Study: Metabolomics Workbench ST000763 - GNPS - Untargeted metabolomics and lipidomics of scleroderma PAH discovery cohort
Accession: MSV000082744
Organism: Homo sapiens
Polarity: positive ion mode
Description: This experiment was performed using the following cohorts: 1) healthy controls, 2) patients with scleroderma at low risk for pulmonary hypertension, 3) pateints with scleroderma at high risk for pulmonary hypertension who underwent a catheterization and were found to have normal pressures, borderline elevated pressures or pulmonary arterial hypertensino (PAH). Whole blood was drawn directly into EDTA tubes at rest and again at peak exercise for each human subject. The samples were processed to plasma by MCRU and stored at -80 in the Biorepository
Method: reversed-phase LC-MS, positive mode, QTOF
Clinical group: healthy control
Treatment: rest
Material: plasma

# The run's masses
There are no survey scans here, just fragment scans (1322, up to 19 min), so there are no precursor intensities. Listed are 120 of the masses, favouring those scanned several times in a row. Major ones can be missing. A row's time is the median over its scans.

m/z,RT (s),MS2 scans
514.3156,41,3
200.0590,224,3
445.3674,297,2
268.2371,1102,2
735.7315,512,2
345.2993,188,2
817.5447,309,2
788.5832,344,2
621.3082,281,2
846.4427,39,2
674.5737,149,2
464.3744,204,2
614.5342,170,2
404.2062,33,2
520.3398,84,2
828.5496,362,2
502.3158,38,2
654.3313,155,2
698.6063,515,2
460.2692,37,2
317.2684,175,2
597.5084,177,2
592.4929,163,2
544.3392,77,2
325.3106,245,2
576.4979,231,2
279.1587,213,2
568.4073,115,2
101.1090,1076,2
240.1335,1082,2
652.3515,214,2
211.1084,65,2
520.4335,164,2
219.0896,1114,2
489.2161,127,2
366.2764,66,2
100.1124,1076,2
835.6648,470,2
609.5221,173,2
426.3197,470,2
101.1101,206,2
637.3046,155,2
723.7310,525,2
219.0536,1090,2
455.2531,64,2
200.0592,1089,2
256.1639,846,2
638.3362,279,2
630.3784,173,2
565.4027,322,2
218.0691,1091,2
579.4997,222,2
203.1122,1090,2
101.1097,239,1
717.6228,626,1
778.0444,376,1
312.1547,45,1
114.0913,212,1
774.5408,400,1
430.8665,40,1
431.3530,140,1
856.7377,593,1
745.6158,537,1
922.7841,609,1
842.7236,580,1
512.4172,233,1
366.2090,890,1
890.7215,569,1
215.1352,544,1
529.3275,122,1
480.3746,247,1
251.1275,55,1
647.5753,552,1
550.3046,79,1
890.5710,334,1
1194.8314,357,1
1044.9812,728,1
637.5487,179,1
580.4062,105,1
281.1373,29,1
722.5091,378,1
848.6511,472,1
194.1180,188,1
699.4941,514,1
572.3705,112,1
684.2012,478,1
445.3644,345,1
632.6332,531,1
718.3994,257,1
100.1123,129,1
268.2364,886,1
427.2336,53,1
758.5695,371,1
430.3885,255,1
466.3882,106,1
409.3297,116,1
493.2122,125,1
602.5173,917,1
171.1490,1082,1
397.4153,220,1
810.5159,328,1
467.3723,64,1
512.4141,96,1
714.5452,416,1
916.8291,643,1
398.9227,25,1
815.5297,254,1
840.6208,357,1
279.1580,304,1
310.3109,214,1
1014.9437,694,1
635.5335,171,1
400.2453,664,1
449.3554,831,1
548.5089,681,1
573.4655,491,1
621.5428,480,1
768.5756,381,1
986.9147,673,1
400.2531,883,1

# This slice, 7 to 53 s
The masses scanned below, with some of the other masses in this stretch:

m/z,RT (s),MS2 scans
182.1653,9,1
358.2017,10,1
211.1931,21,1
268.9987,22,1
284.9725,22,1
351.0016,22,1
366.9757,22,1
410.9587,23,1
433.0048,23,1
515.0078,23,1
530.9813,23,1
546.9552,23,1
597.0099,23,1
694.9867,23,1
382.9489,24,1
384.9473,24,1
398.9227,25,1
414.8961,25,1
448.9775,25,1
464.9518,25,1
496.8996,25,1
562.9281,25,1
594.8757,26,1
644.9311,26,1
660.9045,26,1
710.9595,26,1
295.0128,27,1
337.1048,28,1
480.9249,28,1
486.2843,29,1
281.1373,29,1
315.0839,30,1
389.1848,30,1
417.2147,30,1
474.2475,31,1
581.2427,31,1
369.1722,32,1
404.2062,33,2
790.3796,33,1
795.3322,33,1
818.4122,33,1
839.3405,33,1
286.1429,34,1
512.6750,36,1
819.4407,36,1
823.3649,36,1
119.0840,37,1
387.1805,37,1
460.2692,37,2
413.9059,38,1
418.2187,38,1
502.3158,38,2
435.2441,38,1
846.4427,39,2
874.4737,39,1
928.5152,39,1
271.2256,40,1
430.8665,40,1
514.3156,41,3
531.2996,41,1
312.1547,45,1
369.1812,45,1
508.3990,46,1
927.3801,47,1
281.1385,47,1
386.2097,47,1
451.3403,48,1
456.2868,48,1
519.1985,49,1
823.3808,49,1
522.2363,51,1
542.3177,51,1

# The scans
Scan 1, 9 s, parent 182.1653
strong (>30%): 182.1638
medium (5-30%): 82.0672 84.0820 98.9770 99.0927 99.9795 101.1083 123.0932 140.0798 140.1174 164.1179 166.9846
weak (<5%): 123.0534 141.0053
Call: C10H20N3+; most likely C10H19N3 as [M+H]+. No structure assigned. This scan alone may not settle the call. Estimated probability 0.82.
Peaks:
182.1638 precursor
140.1174 C7H14N3+
123.0932 C7H11N2+
101.1083 C5H13N2+
99.0927 C5H11N2+
84.0820 C5H10N+

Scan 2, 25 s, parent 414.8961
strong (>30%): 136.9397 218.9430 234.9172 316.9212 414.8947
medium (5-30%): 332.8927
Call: Likely inorganic or metal-containing ion. Estimated probability 0.80.

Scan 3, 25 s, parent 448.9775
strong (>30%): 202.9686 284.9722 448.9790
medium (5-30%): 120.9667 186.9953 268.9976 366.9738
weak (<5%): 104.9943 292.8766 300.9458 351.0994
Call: Likely inorganic or metal-containing ion. Estimated probability 0.80.

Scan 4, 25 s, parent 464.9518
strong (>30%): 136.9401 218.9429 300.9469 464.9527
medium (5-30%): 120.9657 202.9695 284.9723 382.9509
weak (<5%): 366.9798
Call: Likely inorganic or metal-containing ion. Estimated probability 0.80.

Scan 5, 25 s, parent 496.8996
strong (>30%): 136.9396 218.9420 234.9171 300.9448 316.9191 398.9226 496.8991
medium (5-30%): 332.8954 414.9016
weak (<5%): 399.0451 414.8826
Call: Likely inorganic or metal-containing ion. Estimated probability 0.80.

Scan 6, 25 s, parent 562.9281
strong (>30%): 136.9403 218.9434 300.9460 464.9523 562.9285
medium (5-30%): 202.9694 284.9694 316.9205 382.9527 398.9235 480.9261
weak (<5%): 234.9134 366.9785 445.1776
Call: Likely inorganic or metal-containing ion. Estimated probability 0.80.

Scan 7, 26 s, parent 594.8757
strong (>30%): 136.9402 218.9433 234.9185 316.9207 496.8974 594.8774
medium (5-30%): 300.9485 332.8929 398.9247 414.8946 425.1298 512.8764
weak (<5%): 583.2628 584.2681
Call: Likely inorganic or metal-containing ion. Estimated probability 0.80.

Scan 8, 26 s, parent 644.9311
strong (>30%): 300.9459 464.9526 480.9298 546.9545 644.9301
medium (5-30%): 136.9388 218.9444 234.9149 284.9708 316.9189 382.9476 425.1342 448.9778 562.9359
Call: Likely inorganic or metal-containing ion. Estimated probability 0.80.

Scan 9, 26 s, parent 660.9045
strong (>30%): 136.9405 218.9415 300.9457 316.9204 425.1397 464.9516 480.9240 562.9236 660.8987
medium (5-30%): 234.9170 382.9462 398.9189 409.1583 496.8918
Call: Likely inorganic or metal-containing ion. Estimated probability 0.80.

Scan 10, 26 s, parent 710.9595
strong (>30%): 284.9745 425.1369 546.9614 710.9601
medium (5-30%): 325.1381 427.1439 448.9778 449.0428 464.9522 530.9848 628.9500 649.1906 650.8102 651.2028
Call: Probably not a sample metabolite as such: salt cluster ion, C14H24O18PNa7K+. This scan alone may not settle the call. Estimated probability 0.90.

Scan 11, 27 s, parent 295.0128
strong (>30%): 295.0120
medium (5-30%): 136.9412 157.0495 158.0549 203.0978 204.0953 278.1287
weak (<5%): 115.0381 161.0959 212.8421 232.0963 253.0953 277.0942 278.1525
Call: Likely inorganic or metal-containing ion. This scan alone may not settle the call. Estimated probability 0.78.

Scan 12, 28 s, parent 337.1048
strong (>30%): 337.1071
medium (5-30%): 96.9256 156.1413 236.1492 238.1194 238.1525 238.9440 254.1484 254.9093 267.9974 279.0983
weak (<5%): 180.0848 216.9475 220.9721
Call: Best ion formula, uncertain: C18H18NaO5+. Another ion of the same compound would help confirm this.

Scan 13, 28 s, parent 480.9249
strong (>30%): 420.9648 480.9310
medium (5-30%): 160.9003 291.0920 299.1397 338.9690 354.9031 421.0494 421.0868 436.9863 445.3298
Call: Likely inorganic or metal-containing ion. This scan alone may not settle the call. Estimated probability 0.78.

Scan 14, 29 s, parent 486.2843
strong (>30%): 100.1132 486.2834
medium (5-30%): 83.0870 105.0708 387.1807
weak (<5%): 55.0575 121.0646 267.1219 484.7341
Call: Formula candidates: C28H40NO6+ 0.45. By mass alone: 105.0708 C8H9+, 100.1132 C6H14N+, 83.0870 C6H11+.

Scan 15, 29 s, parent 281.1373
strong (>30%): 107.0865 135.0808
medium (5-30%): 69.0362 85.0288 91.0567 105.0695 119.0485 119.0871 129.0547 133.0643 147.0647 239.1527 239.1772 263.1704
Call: Formula candidates: C15H21O5+ 0.63. The first would be C15H20O5 as [M+H]+. Assuming C15H21O5+: fragment formulas: 147.0647 C6H11O4+, 135.0808 C9H11O+, 133.0643 C9H9O+, 129.0547 C6H9O3+, 119.0871 C9H11+, 119.0485 C8H7O+, 107.0865 C8H11+, 105.0695 C8H9+, 85.0288 C4H5O2+. Losses from the precursor: C6H10O4 to 135.0808.

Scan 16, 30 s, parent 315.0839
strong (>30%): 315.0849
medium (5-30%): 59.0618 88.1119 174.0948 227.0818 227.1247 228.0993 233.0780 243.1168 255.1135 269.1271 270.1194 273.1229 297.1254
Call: By mass alone: 88.1119 C5H14N+, 59.0618 C2H7N2+.

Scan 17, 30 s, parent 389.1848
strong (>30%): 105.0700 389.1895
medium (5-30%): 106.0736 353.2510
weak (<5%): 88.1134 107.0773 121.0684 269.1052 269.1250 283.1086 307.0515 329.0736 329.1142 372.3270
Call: By mass alone: 105.0700 C8H9+, 88.1134 C5H14N+.

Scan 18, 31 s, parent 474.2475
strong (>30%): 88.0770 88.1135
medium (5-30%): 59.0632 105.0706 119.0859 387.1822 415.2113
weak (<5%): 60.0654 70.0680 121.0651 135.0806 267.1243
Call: C27H32N5O3+; most likely C27H31N5O3 as [M+H]+. No structure assigned. Estimated probability 0.75.
Peaks:
415.2113 C25H27N4O2+
387.1822 C23H23N4O2+
267.1243 C15H15N4O+
119.0859 C9H11+
105.0706 C8H9+
88.1135 C5H14N+
88.0770 C4H10NO+

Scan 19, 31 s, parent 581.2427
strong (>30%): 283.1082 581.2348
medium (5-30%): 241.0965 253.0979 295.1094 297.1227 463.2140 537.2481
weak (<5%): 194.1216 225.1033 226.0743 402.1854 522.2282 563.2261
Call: C33H33N4O6+; most likely C33H32N4O6 as [M+H]+. No structure assigned. Estimated probability 0.73. Likely class: Tetrapyrroles and derivatives.
Possible structures for C33H32N4O6 [M+H]+ (probability):
C#CC1=C(C)C(=O)NC1=Cc1[nH]c(C=C2N=C(C=C3NC(=O)C(C=C)=C3C)C(C)=C2CCC(=O)O)c(CCC(=O)O)c1C (in silico) (0.07)
C=CC1=C(C)C(=Cc2[nH]c(C=C3NC(=O)C(C=CC(=O)O)=C3C)c(C)c2C=C)N=C1C=C1NC(=O)C(CCC(=O)O)=C1C (in silico) (0.03)
none of these (0.90)
Peaks:
581.2348 precursor
563.2261 C33H31N4O5+
537.2481 C32H33N4O4+
402.1854 C29H24NO+
297.1227 C17H17N2O3+
295.1094 C17H15N2O3+
283.1082 C16H15N2O3+
253.0979 C15H13N2O2+
241.0965 C14H13N2O2+
225.1033 C14H13N2O+

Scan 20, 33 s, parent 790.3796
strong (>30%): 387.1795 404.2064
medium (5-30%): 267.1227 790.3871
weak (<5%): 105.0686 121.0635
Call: Best ion formula, uncertain: C44H56NO12+. Another ion of the same compound would help confirm this. Estimated probability 0.51.
Peaks:
790.3871 precursor
404.2064 C22H30NO6+
387.1795 C22H27O6+
267.1227 C14H19O5+

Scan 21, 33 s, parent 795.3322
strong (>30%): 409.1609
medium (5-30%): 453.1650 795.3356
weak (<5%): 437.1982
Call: The ion is C44H52NaO12+. Estimated probability 0.96.
Peaks:
795.3356 precursor
453.1650 C27H26NaO5+

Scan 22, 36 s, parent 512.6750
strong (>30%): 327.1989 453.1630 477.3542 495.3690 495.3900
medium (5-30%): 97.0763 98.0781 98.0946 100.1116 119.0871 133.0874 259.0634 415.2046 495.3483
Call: By mass alone: 100.1116 C6H14N+, 97.0763 C5H9N2+.

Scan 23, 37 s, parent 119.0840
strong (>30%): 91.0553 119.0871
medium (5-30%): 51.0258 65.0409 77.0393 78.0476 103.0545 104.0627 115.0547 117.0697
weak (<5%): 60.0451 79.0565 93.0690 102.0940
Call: The ion is C9H11+. Estimated probability 1.00. Likely class: Benzene and substituted derivatives.
Peaks:
103.0545 C8H7+
93.0690 C7H9+
91.0553 C7H7+
77.0393 C6H5+

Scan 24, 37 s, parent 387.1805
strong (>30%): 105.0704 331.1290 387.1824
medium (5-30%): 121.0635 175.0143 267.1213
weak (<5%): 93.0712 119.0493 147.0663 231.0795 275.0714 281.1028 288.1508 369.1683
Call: Tentatively Cc1ccc(C2OC3COC(c4ccc(C)cc4)OC3C(C(O)CO)O2)cc1 (C22H26O6, [M+H]+). Estimated probability 0.51.
Possible structures for C22H26O6 [M+H]+ (probability):
Cc1ccc(C2OC3COC(c4ccc(C)cc4)OC3C(C(O)CO)O2)cc1 (0.51)
Cc1ccc(C2OCC(C(O)C(O)C3COC(c4ccc(C)cc4)O3)O2)cc1 (0.05)
none of these (0.44)
Peaks:
387.1824 precursor
267.1213 C14H19O5+
105.0704 C8H9+
93.0712 C7H9+

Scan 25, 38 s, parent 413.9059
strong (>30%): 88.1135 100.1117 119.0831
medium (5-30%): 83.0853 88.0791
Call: By mass alone: 100.1117 C6H14N+, 88.1135 C5H14N+, 83.0853 C6H11+.

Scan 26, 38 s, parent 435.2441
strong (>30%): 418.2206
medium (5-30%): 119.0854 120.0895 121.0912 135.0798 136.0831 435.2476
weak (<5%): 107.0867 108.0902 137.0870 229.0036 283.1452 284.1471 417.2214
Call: Losses from the precursor: NH3 to 418.2206. By mass alone: 119.0854 C9H11+.

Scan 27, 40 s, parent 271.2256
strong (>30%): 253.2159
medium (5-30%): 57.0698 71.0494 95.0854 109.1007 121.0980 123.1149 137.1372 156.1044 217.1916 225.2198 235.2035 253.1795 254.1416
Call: C16H31O3+; most likely C16H30O3 as [M+H]+. No structure assigned. Estimated probability 0.75.
Possible structures for C16H30O3 [M+H]+ (probability):
5-Oxohexadecanoic acid, CCCCCCCCCCCC(=O)CCCC(=O)O (0.15)
8-Oxohexadecanoic acid, CCCCCCCCC(=O)CCCCCCC(=O)O (0.10)
9-Oxohexadecanoic acid, CCCCCCCC(=O)CCCCCCCC(=O)O (0.04)
none of these (0.71)
Peaks:
253.2159 C16H29O2+
225.2198 C15H29O+
109.1007 C8H13+
95.0854 C7H11+
71.0494 C4H7O+
57.0698 C4H9+

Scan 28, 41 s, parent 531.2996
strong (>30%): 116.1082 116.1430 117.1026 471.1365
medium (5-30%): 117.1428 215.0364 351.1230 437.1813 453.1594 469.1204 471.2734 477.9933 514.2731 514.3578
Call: Formula candidates: C36H39N2O2+ 0.41; C24H43N4O9+ 0.15. Losses from the precursor: NH3 to 514.2731. By mass alone: 117.1026 C5H13N2O+, 116.1430 C7H18N+, 116.1082 C6H14NO+.

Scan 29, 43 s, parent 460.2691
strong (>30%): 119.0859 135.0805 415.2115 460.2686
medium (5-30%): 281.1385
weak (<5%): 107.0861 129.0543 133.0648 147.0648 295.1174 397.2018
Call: Best ion formula, uncertain: C26H38NO6+. Estimated probability 0.59.
Peaks:
460.2686 precursor
415.2115 C24H31O6+
295.1174 C15H19O6+
281.1385 C15H21O5+
135.0805 C9H11O+
119.0859 C9H11+
107.0861 C8H11+

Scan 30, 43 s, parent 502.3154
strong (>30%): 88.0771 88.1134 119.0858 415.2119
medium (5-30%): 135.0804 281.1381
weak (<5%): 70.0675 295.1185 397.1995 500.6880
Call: Formula candidates: C29H44NO6+ 0.52. Assuming C29H44NO6+: peaks explained: 415.2119 C24H31O6+, 281.1381 C15H21O5+, 135.0804 C9H11O+, 119.0858 C9H11+.

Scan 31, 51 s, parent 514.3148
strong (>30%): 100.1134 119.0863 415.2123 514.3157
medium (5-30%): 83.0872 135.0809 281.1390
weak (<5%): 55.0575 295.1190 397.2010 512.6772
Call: Formula candidates: C30H44NO6+ 0.37. By mass alone: 119.0863 C9H11+, 100.1134 C6H14N+.

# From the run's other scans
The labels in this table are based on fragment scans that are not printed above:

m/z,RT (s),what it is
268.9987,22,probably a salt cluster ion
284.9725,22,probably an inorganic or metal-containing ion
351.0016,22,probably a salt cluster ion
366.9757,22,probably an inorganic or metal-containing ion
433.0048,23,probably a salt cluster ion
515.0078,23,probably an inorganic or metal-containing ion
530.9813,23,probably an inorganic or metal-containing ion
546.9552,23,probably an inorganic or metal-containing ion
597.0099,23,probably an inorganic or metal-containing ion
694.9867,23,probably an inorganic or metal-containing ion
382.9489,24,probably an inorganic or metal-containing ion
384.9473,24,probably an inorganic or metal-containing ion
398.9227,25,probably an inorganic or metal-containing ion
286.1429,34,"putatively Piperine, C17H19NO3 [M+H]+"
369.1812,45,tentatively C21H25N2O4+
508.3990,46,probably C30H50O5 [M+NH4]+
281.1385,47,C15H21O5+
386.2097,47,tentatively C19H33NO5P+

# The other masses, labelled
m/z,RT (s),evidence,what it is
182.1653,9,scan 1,probably C10H19N3 [M+H]+
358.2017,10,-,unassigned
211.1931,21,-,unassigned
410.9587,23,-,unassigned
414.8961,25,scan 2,probably an inorganic or metal-containing ion
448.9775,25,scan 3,probably an inorganic or metal-containing ion
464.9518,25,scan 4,probably an inorganic or metal-containing ion
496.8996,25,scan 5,probably an inorganic or metal-containing ion
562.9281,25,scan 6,probably an inorganic or metal-containing ion
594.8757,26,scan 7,probably an inorganic or metal-containing ion
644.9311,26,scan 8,probably an inorganic or metal-containing ion
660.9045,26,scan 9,probably an inorganic or metal-containing ion
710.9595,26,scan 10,probably a salt cluster ion
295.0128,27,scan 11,probably an inorganic or metal-containing ion
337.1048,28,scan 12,tentatively C18H18NaO5+
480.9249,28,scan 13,probably an inorganic or metal-containing ion
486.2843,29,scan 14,unassigned
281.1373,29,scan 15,unassigned
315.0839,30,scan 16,unassigned
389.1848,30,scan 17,unassigned
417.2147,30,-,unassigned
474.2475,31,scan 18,probably C27H31N5O3 [M+H]+
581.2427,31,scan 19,probably C33H32N4O6 [M+H]+
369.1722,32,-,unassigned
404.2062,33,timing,probably [M+NH4]+ of the molecule that gives 387.1805 (C22H26O6)
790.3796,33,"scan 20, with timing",probably [2M+NH4]+ of the molecule that gives 387.1805 (C22H26O6)
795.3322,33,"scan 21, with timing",probably [2M+Na]+ of the molecule that gives 387.1805 (C22H26O6)
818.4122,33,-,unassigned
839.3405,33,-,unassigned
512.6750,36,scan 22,unassigned
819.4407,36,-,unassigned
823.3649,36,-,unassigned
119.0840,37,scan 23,C9H11+
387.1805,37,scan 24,"tentatively Cc1ccc(C2OC3COC(c4ccc(C)cc4)OC3C(C(O)CO)O2)cc1, C22H26O6 [M+H]+"
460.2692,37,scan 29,tentatively C26H38NO6+
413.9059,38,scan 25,unassigned
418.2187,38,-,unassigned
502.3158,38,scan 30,unassigned
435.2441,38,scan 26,unassigned
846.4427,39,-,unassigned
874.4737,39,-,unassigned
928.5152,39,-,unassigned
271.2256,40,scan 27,probably C16H30O3 [M+H]+
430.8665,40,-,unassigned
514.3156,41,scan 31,unassigned
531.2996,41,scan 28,unassigned
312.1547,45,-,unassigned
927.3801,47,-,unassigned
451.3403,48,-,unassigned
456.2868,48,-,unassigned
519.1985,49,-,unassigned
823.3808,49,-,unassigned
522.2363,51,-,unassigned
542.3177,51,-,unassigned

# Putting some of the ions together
- At 37 s, 4 masses probably come from one molecule, tentatively Cc1ccc(C2OC3COC(c4ccc(C)cc4)OC3C(C(O)CO)O2)cc1 (C22H26O6): 387.1805 [M+H]+, 404.2062 [M+NH4]+, 795.3322 [2M+Na]+ and 790.3796 [2M+NH4]+.